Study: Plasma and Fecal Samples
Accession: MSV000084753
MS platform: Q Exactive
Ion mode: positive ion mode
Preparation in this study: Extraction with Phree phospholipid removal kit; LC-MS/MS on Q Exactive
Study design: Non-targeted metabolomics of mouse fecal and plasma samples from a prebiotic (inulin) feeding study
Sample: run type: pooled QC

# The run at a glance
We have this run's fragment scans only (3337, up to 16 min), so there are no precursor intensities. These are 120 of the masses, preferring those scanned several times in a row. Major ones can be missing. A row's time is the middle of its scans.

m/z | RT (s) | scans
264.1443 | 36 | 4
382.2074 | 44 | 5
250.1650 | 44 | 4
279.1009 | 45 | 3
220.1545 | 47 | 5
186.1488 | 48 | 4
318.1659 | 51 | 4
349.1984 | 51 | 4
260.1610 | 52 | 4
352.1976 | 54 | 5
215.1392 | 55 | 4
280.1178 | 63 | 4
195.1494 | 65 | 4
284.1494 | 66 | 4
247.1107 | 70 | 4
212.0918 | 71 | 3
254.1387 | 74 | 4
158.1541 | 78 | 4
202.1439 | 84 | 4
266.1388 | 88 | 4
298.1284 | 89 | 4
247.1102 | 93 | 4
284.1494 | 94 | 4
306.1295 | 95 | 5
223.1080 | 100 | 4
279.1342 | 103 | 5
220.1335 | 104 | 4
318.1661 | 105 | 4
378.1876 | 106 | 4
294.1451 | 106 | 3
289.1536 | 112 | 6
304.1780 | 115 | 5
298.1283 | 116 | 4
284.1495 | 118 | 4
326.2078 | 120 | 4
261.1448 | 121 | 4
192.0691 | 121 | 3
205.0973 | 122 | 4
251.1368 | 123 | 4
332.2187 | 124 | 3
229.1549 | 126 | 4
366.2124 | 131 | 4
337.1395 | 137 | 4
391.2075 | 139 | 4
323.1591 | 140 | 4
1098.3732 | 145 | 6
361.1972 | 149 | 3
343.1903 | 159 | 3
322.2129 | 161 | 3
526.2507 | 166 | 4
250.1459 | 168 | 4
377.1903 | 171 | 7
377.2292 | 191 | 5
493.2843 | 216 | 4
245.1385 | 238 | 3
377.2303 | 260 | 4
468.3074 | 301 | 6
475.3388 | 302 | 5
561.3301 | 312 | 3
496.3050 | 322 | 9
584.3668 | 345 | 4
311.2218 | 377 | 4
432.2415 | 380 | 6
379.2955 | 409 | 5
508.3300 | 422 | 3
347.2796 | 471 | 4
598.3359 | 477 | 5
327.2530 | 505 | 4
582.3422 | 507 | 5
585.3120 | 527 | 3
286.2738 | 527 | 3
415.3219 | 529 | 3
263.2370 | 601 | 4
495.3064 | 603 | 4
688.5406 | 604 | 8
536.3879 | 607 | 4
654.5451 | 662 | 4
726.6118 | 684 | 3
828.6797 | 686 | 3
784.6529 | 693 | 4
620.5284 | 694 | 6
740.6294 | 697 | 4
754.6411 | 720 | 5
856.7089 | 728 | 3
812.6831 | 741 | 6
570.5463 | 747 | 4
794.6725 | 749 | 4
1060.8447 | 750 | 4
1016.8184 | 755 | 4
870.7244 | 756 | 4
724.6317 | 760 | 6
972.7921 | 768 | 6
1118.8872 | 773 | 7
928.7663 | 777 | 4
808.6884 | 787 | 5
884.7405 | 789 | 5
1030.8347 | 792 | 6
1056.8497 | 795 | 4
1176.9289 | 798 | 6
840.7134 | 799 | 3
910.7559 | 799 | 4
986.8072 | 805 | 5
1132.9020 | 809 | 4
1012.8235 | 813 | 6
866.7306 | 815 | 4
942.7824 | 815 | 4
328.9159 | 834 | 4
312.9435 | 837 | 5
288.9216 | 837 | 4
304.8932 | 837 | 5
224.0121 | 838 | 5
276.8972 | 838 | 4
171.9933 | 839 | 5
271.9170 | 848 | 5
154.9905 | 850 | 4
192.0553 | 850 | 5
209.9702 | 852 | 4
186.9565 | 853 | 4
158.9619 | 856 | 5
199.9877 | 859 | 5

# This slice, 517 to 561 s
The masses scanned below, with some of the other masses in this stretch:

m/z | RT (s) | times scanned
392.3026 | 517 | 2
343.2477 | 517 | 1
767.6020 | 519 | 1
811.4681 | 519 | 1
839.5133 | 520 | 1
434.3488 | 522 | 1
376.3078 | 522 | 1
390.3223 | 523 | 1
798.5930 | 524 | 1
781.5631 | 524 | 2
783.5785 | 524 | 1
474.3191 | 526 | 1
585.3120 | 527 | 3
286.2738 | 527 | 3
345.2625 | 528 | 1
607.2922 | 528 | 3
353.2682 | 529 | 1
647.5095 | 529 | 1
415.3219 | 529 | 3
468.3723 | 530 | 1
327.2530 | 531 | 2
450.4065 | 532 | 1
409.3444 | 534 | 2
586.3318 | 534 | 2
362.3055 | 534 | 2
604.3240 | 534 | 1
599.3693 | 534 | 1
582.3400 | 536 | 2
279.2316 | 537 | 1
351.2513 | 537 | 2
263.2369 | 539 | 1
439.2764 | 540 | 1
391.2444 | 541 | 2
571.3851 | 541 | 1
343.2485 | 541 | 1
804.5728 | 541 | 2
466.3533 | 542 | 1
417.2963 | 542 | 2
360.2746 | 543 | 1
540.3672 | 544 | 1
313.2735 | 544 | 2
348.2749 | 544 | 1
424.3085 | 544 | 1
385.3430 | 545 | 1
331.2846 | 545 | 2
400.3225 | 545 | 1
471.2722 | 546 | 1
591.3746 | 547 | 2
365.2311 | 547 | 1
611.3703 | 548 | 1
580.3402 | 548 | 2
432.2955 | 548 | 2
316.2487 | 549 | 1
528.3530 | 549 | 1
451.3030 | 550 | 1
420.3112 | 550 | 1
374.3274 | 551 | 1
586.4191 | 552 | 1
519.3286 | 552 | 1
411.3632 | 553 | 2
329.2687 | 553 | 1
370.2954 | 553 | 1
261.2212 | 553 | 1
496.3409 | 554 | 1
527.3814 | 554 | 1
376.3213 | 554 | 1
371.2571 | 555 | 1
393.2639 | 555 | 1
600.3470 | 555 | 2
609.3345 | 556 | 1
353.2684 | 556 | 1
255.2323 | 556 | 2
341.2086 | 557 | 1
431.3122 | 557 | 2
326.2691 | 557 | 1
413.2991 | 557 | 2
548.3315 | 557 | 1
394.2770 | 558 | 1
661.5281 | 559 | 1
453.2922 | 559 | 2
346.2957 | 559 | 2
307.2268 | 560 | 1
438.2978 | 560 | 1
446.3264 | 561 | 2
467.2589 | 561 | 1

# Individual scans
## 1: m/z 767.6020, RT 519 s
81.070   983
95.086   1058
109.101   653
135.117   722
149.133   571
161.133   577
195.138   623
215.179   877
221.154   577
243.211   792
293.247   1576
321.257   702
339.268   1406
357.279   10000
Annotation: By mass alone: 161.133 C12H17+, 149.133 C11H17+, 135.117 C10H15+, 109.101 C8H13+, 95.086 C7H11+, 81.070 C6H9+.

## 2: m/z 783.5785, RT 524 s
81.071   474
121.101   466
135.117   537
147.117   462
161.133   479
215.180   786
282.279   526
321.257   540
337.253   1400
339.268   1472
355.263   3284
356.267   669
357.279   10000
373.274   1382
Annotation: Ion formula probably C48H79O8+. (p = 0.58).
Fragment ions: 373.274 C24H37O3+ | 357.279 C24H37O2+ | 355.263 C24H35O2+ | 339.268 C24H35O+ | 337.253 C24H33O+ | 321.257 C24H33+ | 215.180 C16H23+ | 161.133 C12H17+ | 147.117 C11H15+ | 135.117 C10H15+ | 121.101 C9H13+ | 81.071 C6H9+
Structure candidates for C48H78O8 [M+H]+, most likely first: CC(CCC(=O)O)C1CCC2C3C(O)CC4CC(OC(=O)CCC(C)C5CCC6C7C(O)CC8CC(O)CCC8(C)C7CC(O)C56C)CCC4(C)C3CCC12C 8% | CC(CCC(=O)OC1CCC2(C)C(C1)CC(O)C1C2CC(O)C2(C)C(C(C)CCC(=O)O)CCC12)C1CCC2C3CCC4CC(O)CCC4(C)C3CC(O)C12C 3% | none of these 89%

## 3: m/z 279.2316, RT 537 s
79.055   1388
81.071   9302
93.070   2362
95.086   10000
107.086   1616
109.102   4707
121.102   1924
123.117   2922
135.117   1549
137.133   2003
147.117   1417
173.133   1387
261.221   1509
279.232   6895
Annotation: Probably FA 18:3, C18H30O2, as [M+H]+. (p = 0.83).
Fragment ions: 279.232 precursor | 261.221 C18H29O+ (H2O lost) | 147.117 C11H15+ | 137.133 C10H17+ | 135.117 C10H15+ | 123.117 C9H15+ | 121.102 C9H13+ | 109.102 C8H13+ | 107.086 C8H11+ | 95.086 C7H11+ | 93.070 C7H9+ | 81.071 C6H9+ | 79.055 C6H7+

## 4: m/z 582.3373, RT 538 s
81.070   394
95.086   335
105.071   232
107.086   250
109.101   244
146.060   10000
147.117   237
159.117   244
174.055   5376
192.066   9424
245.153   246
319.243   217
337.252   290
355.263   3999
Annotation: Tentative formulas, best first: C29H48N3O9+ 0.08.

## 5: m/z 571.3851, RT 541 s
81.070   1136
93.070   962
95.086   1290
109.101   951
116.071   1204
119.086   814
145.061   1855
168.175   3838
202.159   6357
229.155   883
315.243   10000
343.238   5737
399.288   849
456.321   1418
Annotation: Ion formula probably C32H51N4O5+. (p = 0.70).
Fragment ions: 456.321 C27H42N3O3+ | 343.238 C21H31N2O2+ | 315.243 C20H31N2O+ | 229.155 C11H21N2O3+ | 202.159 C14H20N+ | 168.175 C11H22N+ | 145.061 C5H9N2O3+ | 119.086 C9H11+ | 116.071 C5H10NO2+ | 109.101 C8H13+ | 95.086 C7H11+ | 93.070 C7H9+ | 81.070 C6H9+

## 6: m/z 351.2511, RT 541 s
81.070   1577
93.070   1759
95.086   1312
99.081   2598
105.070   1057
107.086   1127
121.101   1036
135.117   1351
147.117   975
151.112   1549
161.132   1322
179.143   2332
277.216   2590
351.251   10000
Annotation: By mass alone: 161.132 C12H17+, 151.112 C10H15O+, 147.117 C11H15+, 135.117 C10H15+, 121.101 C9H13+, 107.086 C8H11+, 105.070 C8H9+, 99.081 C6H11O+, 95.086 C7H11+, 93.070 C7H9+, 81.070 C6H9+. Tentative formulas, best first: C19H36NaO4+ 0.23.

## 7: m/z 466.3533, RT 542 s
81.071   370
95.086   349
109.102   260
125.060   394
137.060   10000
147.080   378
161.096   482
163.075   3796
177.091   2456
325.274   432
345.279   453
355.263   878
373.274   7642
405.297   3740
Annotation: Tentative formulas, best first: C27H48NO5+ 0.89. Under C27H48NO5+: fragment formulas: 373.274 C24H37O3+, 355.263 C24H35O2+, 345.279 C23H37O2+, 325.274 C20H37O3+, 177.091 C11H13O2+, 163.075 C10H11O2+, 161.096 C11H13O+, 137.060 C8H9O2+.

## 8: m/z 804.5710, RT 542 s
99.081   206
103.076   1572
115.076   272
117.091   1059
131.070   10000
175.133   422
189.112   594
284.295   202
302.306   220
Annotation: Likely formula C39H78O15 ([M+NH4]+, ion C39H82NO15+). (p = 0.77).
Fragment ions: 189.112 C9H17O4+ | 175.133 C9H19O3+ | 131.070 C6H11O3+ | 117.091 C6H13O2+ | 103.076 C5H11O2+
Structure candidates for C39H78O15 [M+NH4]+, most likely first: CC(O)COC(C)COC(C)COC(C)COC(C)COC(C)COC(C)COC(C)COC(C)COC(C)COC(C)COC(C)COC(C)C(=O)O (in silico) 7% | CC(O)COC(C)COC(C)COC(C)COC(C)COC(C)COC(C)COC(C)COC(C)COC(C)COC(C)COC(C)COCCC(=O)O 6% | none of these 87%

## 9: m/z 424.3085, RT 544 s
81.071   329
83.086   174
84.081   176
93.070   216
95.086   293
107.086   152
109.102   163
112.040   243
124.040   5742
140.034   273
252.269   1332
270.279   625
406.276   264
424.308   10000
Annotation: By mass alone: 124.040 C6H6NO2+, 95.086 C7H11+, 81.071 C6H9+. Tentative formulas, best first: C21H46NO5S+ 0.12.

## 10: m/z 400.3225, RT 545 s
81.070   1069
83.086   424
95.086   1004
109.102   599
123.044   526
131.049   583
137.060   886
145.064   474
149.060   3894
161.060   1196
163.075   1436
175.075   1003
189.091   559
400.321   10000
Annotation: Tentative formulas, best first: C26H42NO2+ 0.60; C23H46NO2S+ 0.15. If right, neutral C26H41NO2, [M+H]+. Under C26H42NO2+: fragments: 189.091 C12H13O2+, 175.075 C11H11O2+, 163.075 C10H11O2+, 161.060 C10H9O2+, 149.060 C9H9O2+, 137.060 C8H9O2+, 131.049 C9H7O+, 123.044 C7H7O2+, 109.102 C8H13+, 95.086 C7H11+, 83.086 C6H11+, 81.070 C6H9+.

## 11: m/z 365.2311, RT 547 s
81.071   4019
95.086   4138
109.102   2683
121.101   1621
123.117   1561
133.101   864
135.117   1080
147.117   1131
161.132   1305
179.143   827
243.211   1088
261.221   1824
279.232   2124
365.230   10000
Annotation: Neutral losses: C3H2O3 to 279.232. Tentative formulas, best first: C21H33O5+ 0.51. Under C21H33O5+: assigned product ions: 279.232 C18H31O2+, 261.221 C18H29O+, 243.211 C18H27+, 179.143 C12H19O+, 161.132 C12H17+, 147.117 C11H15+, 135.117 C10H15+, 133.101 C10H13+, 123.117 C9H15+, 121.101 C9H13+, 109.102 C8H13+, 95.086 C7H11+, 81.071 C6H9+.

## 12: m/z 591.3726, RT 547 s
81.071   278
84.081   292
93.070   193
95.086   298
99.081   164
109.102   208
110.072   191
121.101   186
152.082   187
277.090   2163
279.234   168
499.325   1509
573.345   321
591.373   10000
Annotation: By mass alone: 121.101 C9H13+, 109.102 C8H13+, 99.081 C6H11O+, 95.086 C7H11+, 93.070 C7H9+, 84.081 C5H10N+, 81.071 C6H9+.

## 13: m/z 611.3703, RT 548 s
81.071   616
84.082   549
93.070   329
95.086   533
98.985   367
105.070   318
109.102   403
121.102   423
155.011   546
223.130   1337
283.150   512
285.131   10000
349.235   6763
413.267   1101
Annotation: By mass alone: 95.086 C7H11+, 84.082 C5H10N+, 81.071 C6H9+.

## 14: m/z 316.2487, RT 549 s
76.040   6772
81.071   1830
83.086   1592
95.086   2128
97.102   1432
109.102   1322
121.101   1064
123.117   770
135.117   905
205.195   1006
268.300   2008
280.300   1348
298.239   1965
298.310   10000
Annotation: Composition C17H34NO4+; not identified further. (p = 1.00). Class: Carboxylic acids and derivatives.
Fragment ions: 298.239 C17H32NO3+ (H2O lost) | 205.195 C15H25+ | 135.117 C10H15+ | 123.117 C9H15+ | 121.101 C9H13+ | 109.102 C8H13+ | 97.102 C7H13+ | 95.086 C7H11+ | 83.086 C6H11+ | 81.071 C6H9+ | 76.040 C2H6NO2+

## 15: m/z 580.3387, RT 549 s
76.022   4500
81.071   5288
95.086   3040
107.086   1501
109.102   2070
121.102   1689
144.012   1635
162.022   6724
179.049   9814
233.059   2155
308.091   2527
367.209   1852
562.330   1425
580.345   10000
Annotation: Likely formula C30H49N3O6S ([M+H]+, ion C30H50N3O6S+). (p = 0.88).
Fragment ions: 580.345 precursor | 562.330 C30H48N3O5S+ (H2O lost) | 367.209 C18H29N3O5+• | 162.022 C5H8NO3S+ | 144.012 C5H6NO2S+ | 121.102 C9H13+ | 109.102 C8H13+ | 107.086 C8H11+ | 95.086 C7H11+ | 81.071 C6H9+ | 76.022 C2H6NS+
Structure candidates for C30H49N3O6S [M+H]+, most likely first: CC(C)=CCCC(C)=CCCC(C)=CCCC(C)=CCSCC(NC(=O)CCC(N)C(=O)O)C(=O)NCC(=O)O 47% | CC(C)=CCCC(C)=CCCC(C)=CCCC(C)=CCNC(CCC(=O)NC(CS)C(=O)NCC(=O)O)C(=O)O 14% | none of these 39%

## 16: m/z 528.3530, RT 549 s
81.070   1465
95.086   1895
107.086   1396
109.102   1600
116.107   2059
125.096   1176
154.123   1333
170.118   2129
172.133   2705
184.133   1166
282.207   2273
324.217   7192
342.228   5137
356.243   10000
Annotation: Tentative formulas, best first: C28H50NO8+ 0.78. Under C28H50NO8+: fragments: 356.243 C19H34NO5+, 342.228 C18H32NO5+, 324.217 C18H30NO4+, 282.207 C16H28NO3+, 184.133 C10H18NO2+, 172.133 C9H18NO2+, 170.118 C9H16NO2+, 154.123 C9H16NO+, 125.096 C8H13O+, 116.107 C6H14NO+, 109.102 C8H13+, 107.086 C8H11+, 95.086 C7H11+, 81.070 C6H9+.

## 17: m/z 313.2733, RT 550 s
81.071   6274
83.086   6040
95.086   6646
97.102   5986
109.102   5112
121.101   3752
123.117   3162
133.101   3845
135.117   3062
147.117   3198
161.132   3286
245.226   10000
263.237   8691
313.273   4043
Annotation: Probably FA 18:1;O methyl ester, C19H36O3, as [M+H]+. (p = 0.75).
Fragment ions: 313.273 precursor | 263.237 C18H31O+ | 245.226 C18H29+ | 161.132 C12H17+ | 147.117 C11H15+ | 135.117 C10H15+ | 133.101 C10H13+ | 123.117 C9H15+ | 121.101 C9H13+ | 109.102 C8H13+ | 97.102 C7H13+ | 95.086 C7H11+ | 83.086 C6H11+ | 81.071 C6H9+

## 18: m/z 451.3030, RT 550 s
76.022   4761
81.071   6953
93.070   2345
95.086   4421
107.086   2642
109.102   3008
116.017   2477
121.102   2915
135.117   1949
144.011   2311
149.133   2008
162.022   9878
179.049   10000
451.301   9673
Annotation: By mass alone: 149.133 C11H17+, 135.117 C10H15+, 121.102 C9H13+, 109.102 C8H13+, 107.086 C8H11+, 95.086 C7H11+, 93.070 C7H9+, 81.071 C6H9+.

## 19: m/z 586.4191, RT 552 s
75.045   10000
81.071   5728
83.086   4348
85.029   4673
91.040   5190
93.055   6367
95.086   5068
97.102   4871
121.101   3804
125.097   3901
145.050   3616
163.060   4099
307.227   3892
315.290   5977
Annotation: By mass alone: 145.050 C6H9O4+, 125.097 C8H13O+, 121.101 C9H13+, 97.102 C7H13+, 95.086 C7H11+, 93.055 C3H9O3+, 91.040 C3H7O3+, 85.029 C4H5O2+, 83.086 C6H11+, 81.071 C6H9+, 75.045 C3H7O2+.

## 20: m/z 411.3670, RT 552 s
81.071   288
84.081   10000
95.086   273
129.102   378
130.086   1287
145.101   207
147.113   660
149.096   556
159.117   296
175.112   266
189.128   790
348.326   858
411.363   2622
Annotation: By mass alone: 149.096 C10H13O+, 147.113 C6H15N2O2+, 130.086 C6H12NO2+, 84.081 C5H10N+. Possible markers: 84.081 (lysine or pipecolate immonium).

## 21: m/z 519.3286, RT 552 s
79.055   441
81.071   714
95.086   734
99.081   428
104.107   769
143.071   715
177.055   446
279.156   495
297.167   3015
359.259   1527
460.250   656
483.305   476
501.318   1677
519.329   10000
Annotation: Neutral losses: H2O to 501.318. Tentative formulas, best first: C25H47N2O9+ 0.50. If right, neutral C25H46N2O9, [M+H]+. Under C25H47N2O9+: fragment formulas: 501.318 C25H45N2O8+, 359.259 C23H35O3+, 297.167 C11H25N2O7+, 279.156 C11H23N2O6+, 177.055 C10H9O3+, 143.071 C7H11O3+, 104.107 C5H14NO+, 99.081 C6H11O+, 95.086 C7H11+, 81.071 C6H9+, 79.055 C6H7+.

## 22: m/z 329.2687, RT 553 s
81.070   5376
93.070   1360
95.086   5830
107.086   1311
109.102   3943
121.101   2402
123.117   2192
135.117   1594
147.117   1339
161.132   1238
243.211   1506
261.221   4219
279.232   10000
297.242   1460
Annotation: Tentatively the lipid FA 18:1;O2 methyl ester (C19H36O4, [M+H]+). (p = 0.68).
Fragment ions: 297.242 C18H33O3+ (CH4O lost) | 279.232 C18H31O2+ | 261.221 C18H29O+ | 243.211 C18H27+ | 161.132 C12H17+ | 147.117 C11H15+ | 135.117 C10H15+ | 123.117 C9H15+ | 121.101 C9H13+ | 109.102 C8H13+ | 107.086 C8H11+ | 95.086 C7H11+ | 93.070 C7H9+ | 81.070 C6H9+

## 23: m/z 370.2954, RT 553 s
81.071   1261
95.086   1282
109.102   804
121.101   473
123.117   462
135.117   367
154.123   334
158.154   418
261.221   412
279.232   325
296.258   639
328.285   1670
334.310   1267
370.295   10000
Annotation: Composition C21H40NO4+; not identified further. (p = 0.98).
Fragment ions: 370.295 precursor | 328.285 C19H38NO3+ (C2H2O lost) | 296.258 C18H34NO2+ (C3H6O2 lost) | 279.232 C18H31O2+ (C3H9NO2 lost) | 261.221 C18H29O+ | 158.154 C9H20NO+ | 154.123 C9H16NO+ | 135.117 C10H15+ | 123.117 C9H15+ | 121.101 C9H13+ | 109.102 C8H13+ | 95.086 C7H11+ | 81.071 C6H9+

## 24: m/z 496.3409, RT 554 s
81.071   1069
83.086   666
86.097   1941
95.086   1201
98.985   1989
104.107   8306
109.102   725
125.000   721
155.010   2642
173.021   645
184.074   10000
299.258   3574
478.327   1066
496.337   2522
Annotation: LPC 16:0, C24H50NO7P, [M+H]+; lysophosphatidylcholine by its class-specific fragments.
Fragment ions: 496.337 precursor | 299.258 C18H35O3+ | 184.074 C5H15NO4P+ | 173.021 C3H10O6P+ | 155.010 C3H8O5P+ | 125.000 C2H6O4P+ | 109.102 C8H13+ | 104.107 C5H14NO+ | 98.985 H4O4P+ | 95.086 C7H11+ | 86.097 C5H12N+ | 83.086 C6H11+ | 81.071 C6H9+

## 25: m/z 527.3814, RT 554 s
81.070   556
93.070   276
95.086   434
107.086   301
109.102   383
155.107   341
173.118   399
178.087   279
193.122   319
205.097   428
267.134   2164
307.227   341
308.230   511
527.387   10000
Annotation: By mass alone: 173.118 C9H17O3+, 155.107 C9H15O2+, 109.102 C8H13+, 107.086 C8H11+, 95.086 C7H11+, 93.070 C7H9+, 81.070 C6H9+.

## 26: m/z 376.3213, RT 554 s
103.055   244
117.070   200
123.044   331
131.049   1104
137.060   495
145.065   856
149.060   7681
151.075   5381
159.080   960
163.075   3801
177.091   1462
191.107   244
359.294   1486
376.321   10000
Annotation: Composition C24H42NO2+; not identified further. (p = 1.00). Class: Carboxylic acids and derivatives.
Fragment ions: 376.321 precursor | 359.294 C24H39O2+ (NH3 lost) | 177.091 C11H13O2+ | 163.075 C10H11O2+ | 159.080 C11H11O+ | 151.075 C9H11O2+ | 149.060 C9H9O2+ | 145.065 C10H9O+ | 137.060 C8H9O2+ | 131.049 C9H7O+ | 123.044 C7H7O2+

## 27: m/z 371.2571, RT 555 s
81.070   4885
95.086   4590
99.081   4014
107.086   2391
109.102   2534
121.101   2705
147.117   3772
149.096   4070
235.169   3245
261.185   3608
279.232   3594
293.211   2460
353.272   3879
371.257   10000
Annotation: [M+H]+ of C24H34O3, probably 3-oxochola-4,6-dien-24-oate, CC(CCC(=O)O)C1CCC2C3C=CC4=CC(=O)CCC4(C)C3CCC12C. (p = 0.76). Class: Steroids and steroid derivatives. This scan alone may not settle the call.
Fragment ions: 371.257 precursor | 293.211 C18H29O3+ (C6H6 lost) | 279.232 C18H31O2+ (C6H4O lost) | 261.185 C17H25O2+ | 235.169 C15H23O2+ | 149.096 C10H13O+ | 147.117 C11H15+ | 121.101 C9H13+ | 109.102 C8H13+ | 107.086 C8H11+ | 99.081 C6H11O+ | 95.086 C7H11+ | 81.070 C6H9+
Structure candidates for C24H34O3 [M+H]+, most likely first: 3-oxochola-4,6-dien-24-oate, CC(CCC(=O)O)C1CCC2C3C=CC4=CC(=O)CCC4(C)C3CCC12C 76% | none of these 24%

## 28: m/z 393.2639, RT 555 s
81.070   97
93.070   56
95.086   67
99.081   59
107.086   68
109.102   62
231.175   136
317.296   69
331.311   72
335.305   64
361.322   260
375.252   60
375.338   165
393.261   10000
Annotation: By mass alone: 109.102 C8H13+, 107.086 C8H11+, 99.081 C6H11O+, 95.086 C7H11+, 93.070 C7H9+, 81.070 C6H9+.

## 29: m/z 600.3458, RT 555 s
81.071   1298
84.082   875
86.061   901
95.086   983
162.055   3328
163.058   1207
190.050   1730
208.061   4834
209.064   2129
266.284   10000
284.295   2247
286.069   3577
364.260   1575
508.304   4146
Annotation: By mass alone: 95.086 C7H11+, 86.061 C4H8NO+, 84.082 C5H10N+, 81.071 C6H9+.

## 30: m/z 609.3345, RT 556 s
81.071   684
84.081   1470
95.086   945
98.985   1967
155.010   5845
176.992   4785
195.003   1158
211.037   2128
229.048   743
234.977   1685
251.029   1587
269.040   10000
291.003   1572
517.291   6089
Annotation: By mass alone: 95.086 C7H11+, 84.081 C5H10N+, 81.071 C6H9+.

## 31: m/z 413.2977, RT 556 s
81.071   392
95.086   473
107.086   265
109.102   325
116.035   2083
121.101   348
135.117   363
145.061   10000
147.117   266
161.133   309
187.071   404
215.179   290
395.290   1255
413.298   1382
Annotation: By mass alone: 145.061 C5H9N2O3+, 116.035 C4H6NO3+.

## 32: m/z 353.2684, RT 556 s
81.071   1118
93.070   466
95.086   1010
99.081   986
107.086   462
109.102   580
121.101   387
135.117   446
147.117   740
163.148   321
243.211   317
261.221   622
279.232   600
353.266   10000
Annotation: Tentative: MG 18:3 (C21H36O4, [M+H]+).
Fragment ions: 353.266 precursor | 261.221 C18H29O+ (C3H8O3 lost) | 243.211 C18H27+ | 163.148 C12H19+ | 147.117 C11H15+ | 135.117 C10H15+ | 121.101 C9H13+ | 109.102 C8H13+ | 107.086 C8H11+ | 99.081 C6H11O+ | 95.086 C7H11+ | 93.070 C7H9+ | 81.071 C6H9+

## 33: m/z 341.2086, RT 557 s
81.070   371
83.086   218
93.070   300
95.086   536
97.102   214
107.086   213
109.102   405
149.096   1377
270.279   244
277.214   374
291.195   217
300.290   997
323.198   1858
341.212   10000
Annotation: Neutral losses: H2O to 323.198. By mass alone: 149.096 C10H13O+, 109.102 C8H13+, 107.086 C8H11+, 97.102 C7H13+, 95.086 C7H11+, 93.070 C7H9+, 83.086 C6H11+, 81.070 C6H9+.

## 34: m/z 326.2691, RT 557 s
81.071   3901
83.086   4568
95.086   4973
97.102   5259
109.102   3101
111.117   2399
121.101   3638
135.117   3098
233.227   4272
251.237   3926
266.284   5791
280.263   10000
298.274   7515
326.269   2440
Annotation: Composition C19H36NO3+; not identified further. (p = 1.00).
Fragment ions: 326.269 precursor | 298.274 C18H36NO2+ (CO lost) | 280.263 C18H34NO+ (CH2O2 lost) | 251.237 C17H31O+ (C2H5NO2 lost) | 233.227 C17H29+ (C2H7NO3 lost) | 135.117 C10H15+ | 121.101 C9H13+ | 111.117 C8H15+ | 109.102 C8H13+ | 97.102 C7H13+ | 95.086 C7H11+ | 83.086 C6H11+ | 81.071 C6H9+

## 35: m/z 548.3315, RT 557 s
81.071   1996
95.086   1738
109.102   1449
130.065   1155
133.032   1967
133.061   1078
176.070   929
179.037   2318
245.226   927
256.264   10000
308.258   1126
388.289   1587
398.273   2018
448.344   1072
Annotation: By mass alone: 130.065 C9H8N+, 109.102 C8H13+, 95.086 C7H11+, 81.071 C6H9+.

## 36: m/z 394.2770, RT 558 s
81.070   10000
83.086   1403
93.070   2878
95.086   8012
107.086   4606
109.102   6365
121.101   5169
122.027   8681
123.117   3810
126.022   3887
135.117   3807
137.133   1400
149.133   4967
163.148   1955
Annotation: Tentatively S-geranylgeranyl-cysteine, CC(C)=CCCC(C)=CCCC(C)=CCCC(C)=CCSCC(N)C(=O)O (C23H39NO2S, [M+H]+). (p = 0.58).
Fragment ions: 163.148 C12H19+ | 149.133 C11H17+ | 137.133 C10H17+ | 135.117 C10H15+ | 123.117 C9H15+ | 122.027 C3H8NO2S+ | 121.101 C9H13+ | 109.102 C8H13+ | 107.086 C8H11+ | 95.086 C7H11+ | 93.070 C7H9+ | 83.086 C6H11+ | 81.070 C6H9+
Structure candidates for C23H39NO2S [M+H]+, most likely first: S-geranylgeranyl-cysteine, CC(C)=CCCC(C)=CCCC(C)=CCCC(C)=CCSCC(N)C(=O)O 58% | CC(C)=CCCC(C)=CCC(C=C(C)CCC=C(C)C)SCC(N)C(=O)O 6% | CC(C)=CCCC(C)=CCCC(C)=CCCC(C)=CCNC(CS)C(=O)O 5% | CC(C)=CCCC(C)=CCCC(C)=CCCC(C)=CCOC(=O)C(N)CS 3% | none of these 28%

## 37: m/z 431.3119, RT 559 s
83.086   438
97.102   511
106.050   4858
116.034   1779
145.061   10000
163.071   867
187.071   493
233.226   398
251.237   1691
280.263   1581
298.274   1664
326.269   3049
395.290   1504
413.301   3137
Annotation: Likely formula C22H42N2O6 ([M+H]+, ion C22H43N2O6+). (p = 0.99). Class: Carboxylic acids and derivatives.
Fragment ions: 413.301 C22H41N2O5+ (H2O lost) | 395.290 C22H39N2O4+ (2 H2O lost) | 326.269 C19H36NO3+ | 298.274 C18H36NO2+ | 280.263 C18H34NO+ | 251.237 C17H31O+ | 187.071 C7H11N2O4+ | 163.071 C5H11N2O4+ | 145.061 C5H9N2O3+ | 116.034 C4H6NO3+ | 106.050 C3H8NO3+ | 97.102 C7H13+ | 83.086 C6H11+

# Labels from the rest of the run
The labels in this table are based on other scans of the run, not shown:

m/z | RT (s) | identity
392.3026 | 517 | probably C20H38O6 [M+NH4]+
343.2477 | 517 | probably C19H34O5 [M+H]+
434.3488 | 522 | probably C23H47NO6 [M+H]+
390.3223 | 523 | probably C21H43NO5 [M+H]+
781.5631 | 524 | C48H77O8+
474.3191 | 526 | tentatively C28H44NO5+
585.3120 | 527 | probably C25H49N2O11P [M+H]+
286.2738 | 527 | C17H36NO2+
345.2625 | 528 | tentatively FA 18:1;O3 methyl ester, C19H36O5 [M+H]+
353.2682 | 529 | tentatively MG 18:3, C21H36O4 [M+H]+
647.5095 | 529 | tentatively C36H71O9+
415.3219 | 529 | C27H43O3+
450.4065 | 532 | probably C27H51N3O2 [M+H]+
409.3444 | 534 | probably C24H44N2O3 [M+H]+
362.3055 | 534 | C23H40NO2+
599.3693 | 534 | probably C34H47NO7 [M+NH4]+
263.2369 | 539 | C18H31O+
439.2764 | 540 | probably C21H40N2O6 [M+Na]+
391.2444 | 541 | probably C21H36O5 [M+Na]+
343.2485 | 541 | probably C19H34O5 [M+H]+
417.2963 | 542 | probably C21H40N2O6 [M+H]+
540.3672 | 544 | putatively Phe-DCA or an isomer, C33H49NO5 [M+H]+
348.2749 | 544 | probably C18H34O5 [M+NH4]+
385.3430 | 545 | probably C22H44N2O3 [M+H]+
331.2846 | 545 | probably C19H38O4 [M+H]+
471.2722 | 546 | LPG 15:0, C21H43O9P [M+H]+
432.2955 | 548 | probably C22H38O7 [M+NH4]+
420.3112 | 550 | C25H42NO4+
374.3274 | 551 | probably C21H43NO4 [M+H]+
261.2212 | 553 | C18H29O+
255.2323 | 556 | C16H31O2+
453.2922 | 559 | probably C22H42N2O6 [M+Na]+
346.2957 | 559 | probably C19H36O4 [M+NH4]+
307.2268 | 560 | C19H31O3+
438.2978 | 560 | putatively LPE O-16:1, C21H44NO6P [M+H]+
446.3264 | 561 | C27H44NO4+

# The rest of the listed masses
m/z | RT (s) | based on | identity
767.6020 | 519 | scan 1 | unassigned
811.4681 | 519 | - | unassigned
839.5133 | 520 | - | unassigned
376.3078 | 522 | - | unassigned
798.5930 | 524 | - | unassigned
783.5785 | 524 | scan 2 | tentatively C48H79O8+
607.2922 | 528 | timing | probably [M+Na]+ of the molecule that gives 585.3120 (C25H49N2O11P)
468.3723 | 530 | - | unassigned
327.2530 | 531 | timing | probably [M+H-H2O]+ of the molecule that gives 345.2625 (tentatively FA 18:1;O3 methyl ester)
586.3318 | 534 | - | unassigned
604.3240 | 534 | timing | probably [M+Na]+ of the molecule that gives 599.3693 (C34H47NO7)
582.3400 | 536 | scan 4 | unassigned
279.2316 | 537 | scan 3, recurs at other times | likely FA 18:3, C18H30O2 [M+H]+ (perhaps background, or a peak's tail)
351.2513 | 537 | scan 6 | unassigned
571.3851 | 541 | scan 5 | tentatively C32H51N4O5+
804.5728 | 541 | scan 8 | probably C39H78O15 [M+NH4]+
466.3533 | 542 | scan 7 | unassigned
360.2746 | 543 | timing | probably [M+NH4]+ of the molecule that gives 343.2485 (C19H34O5)
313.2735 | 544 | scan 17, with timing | likely FA 18:1;O methyl ester, C19H36O3 [M+H]+, though it may just be [M+H-H2O]+ of the molecule that gives 331.2846 (C19H38O4)
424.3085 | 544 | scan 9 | unassigned
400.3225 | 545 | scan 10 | unassigned
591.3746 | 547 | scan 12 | unassigned
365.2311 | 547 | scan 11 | unassigned
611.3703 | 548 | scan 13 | unassigned
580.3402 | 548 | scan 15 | probably C30H49N3O6S [M+H]+
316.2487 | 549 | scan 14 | C17H34NO4+
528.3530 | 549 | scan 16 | unassigned
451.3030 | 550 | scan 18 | unassigned
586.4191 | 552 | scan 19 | unassigned
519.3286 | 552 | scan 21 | unassigned
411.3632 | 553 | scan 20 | unassigned
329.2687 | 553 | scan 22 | tentatively FA 18:1;O2 methyl ester, C19H36O4 [M+H]+
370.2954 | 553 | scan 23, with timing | probably [M+NH4]+ of the molecule that gives 353.2684 (tentatively MG 18:3 or an isomer)
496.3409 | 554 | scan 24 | LPC 16:0, C24H50NO7P [M+H]+
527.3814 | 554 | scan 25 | unassigned
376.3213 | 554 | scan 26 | C24H42NO2+
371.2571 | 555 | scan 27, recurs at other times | likely 3-oxochola-4,6-dien-24-oate, C24H34O3 [M+H]+ (perhaps background, or a peak's tail)
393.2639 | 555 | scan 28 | unassigned
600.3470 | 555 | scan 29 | unassigned
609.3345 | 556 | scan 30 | unassigned
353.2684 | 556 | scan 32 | tentatively MG 18:3 or an isomer, C21H36O4 [M+H]+
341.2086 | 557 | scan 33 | unassigned
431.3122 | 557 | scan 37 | probably C22H42N2O6 [M+H]+
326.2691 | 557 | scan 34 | C19H36NO3+
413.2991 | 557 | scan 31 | unassigned
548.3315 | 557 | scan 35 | unassigned
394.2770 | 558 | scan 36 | tentatively S-geranylgeranyl-cysteine, C23H39NO2S [M+H]+
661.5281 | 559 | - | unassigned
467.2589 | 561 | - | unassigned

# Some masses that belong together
- At 527 s, 2 masses probably come from one molecule, C25H49N2O11P: 585.3120 [M+H]+ and 607.2922 [M+Na]+.
- At 528 s, 2 masses probably come from one molecule, tentatively FA 18:1;O3 methyl ester (C19H36O5): 345.2625 [M+H]+ and 327.2530 [M+H-H2O]+.
- At 534 s, 2 masses probably come from one molecule, C34H47NO7: 599.3693 [M+NH4]+ and 604.3240 [M+Na]+.
- At 541 s, 2 masses probably come from one molecule, C19H34O5: 343.2485 [M+H]+ and 360.2746 [M+NH4]+.
- At 556 s, 2 masses probably come from one molecule, tentatively MG 18:3 or an isomer (C21H36O4): 353.2684 [M+H]+ and 370.2954 [M+NH4]+.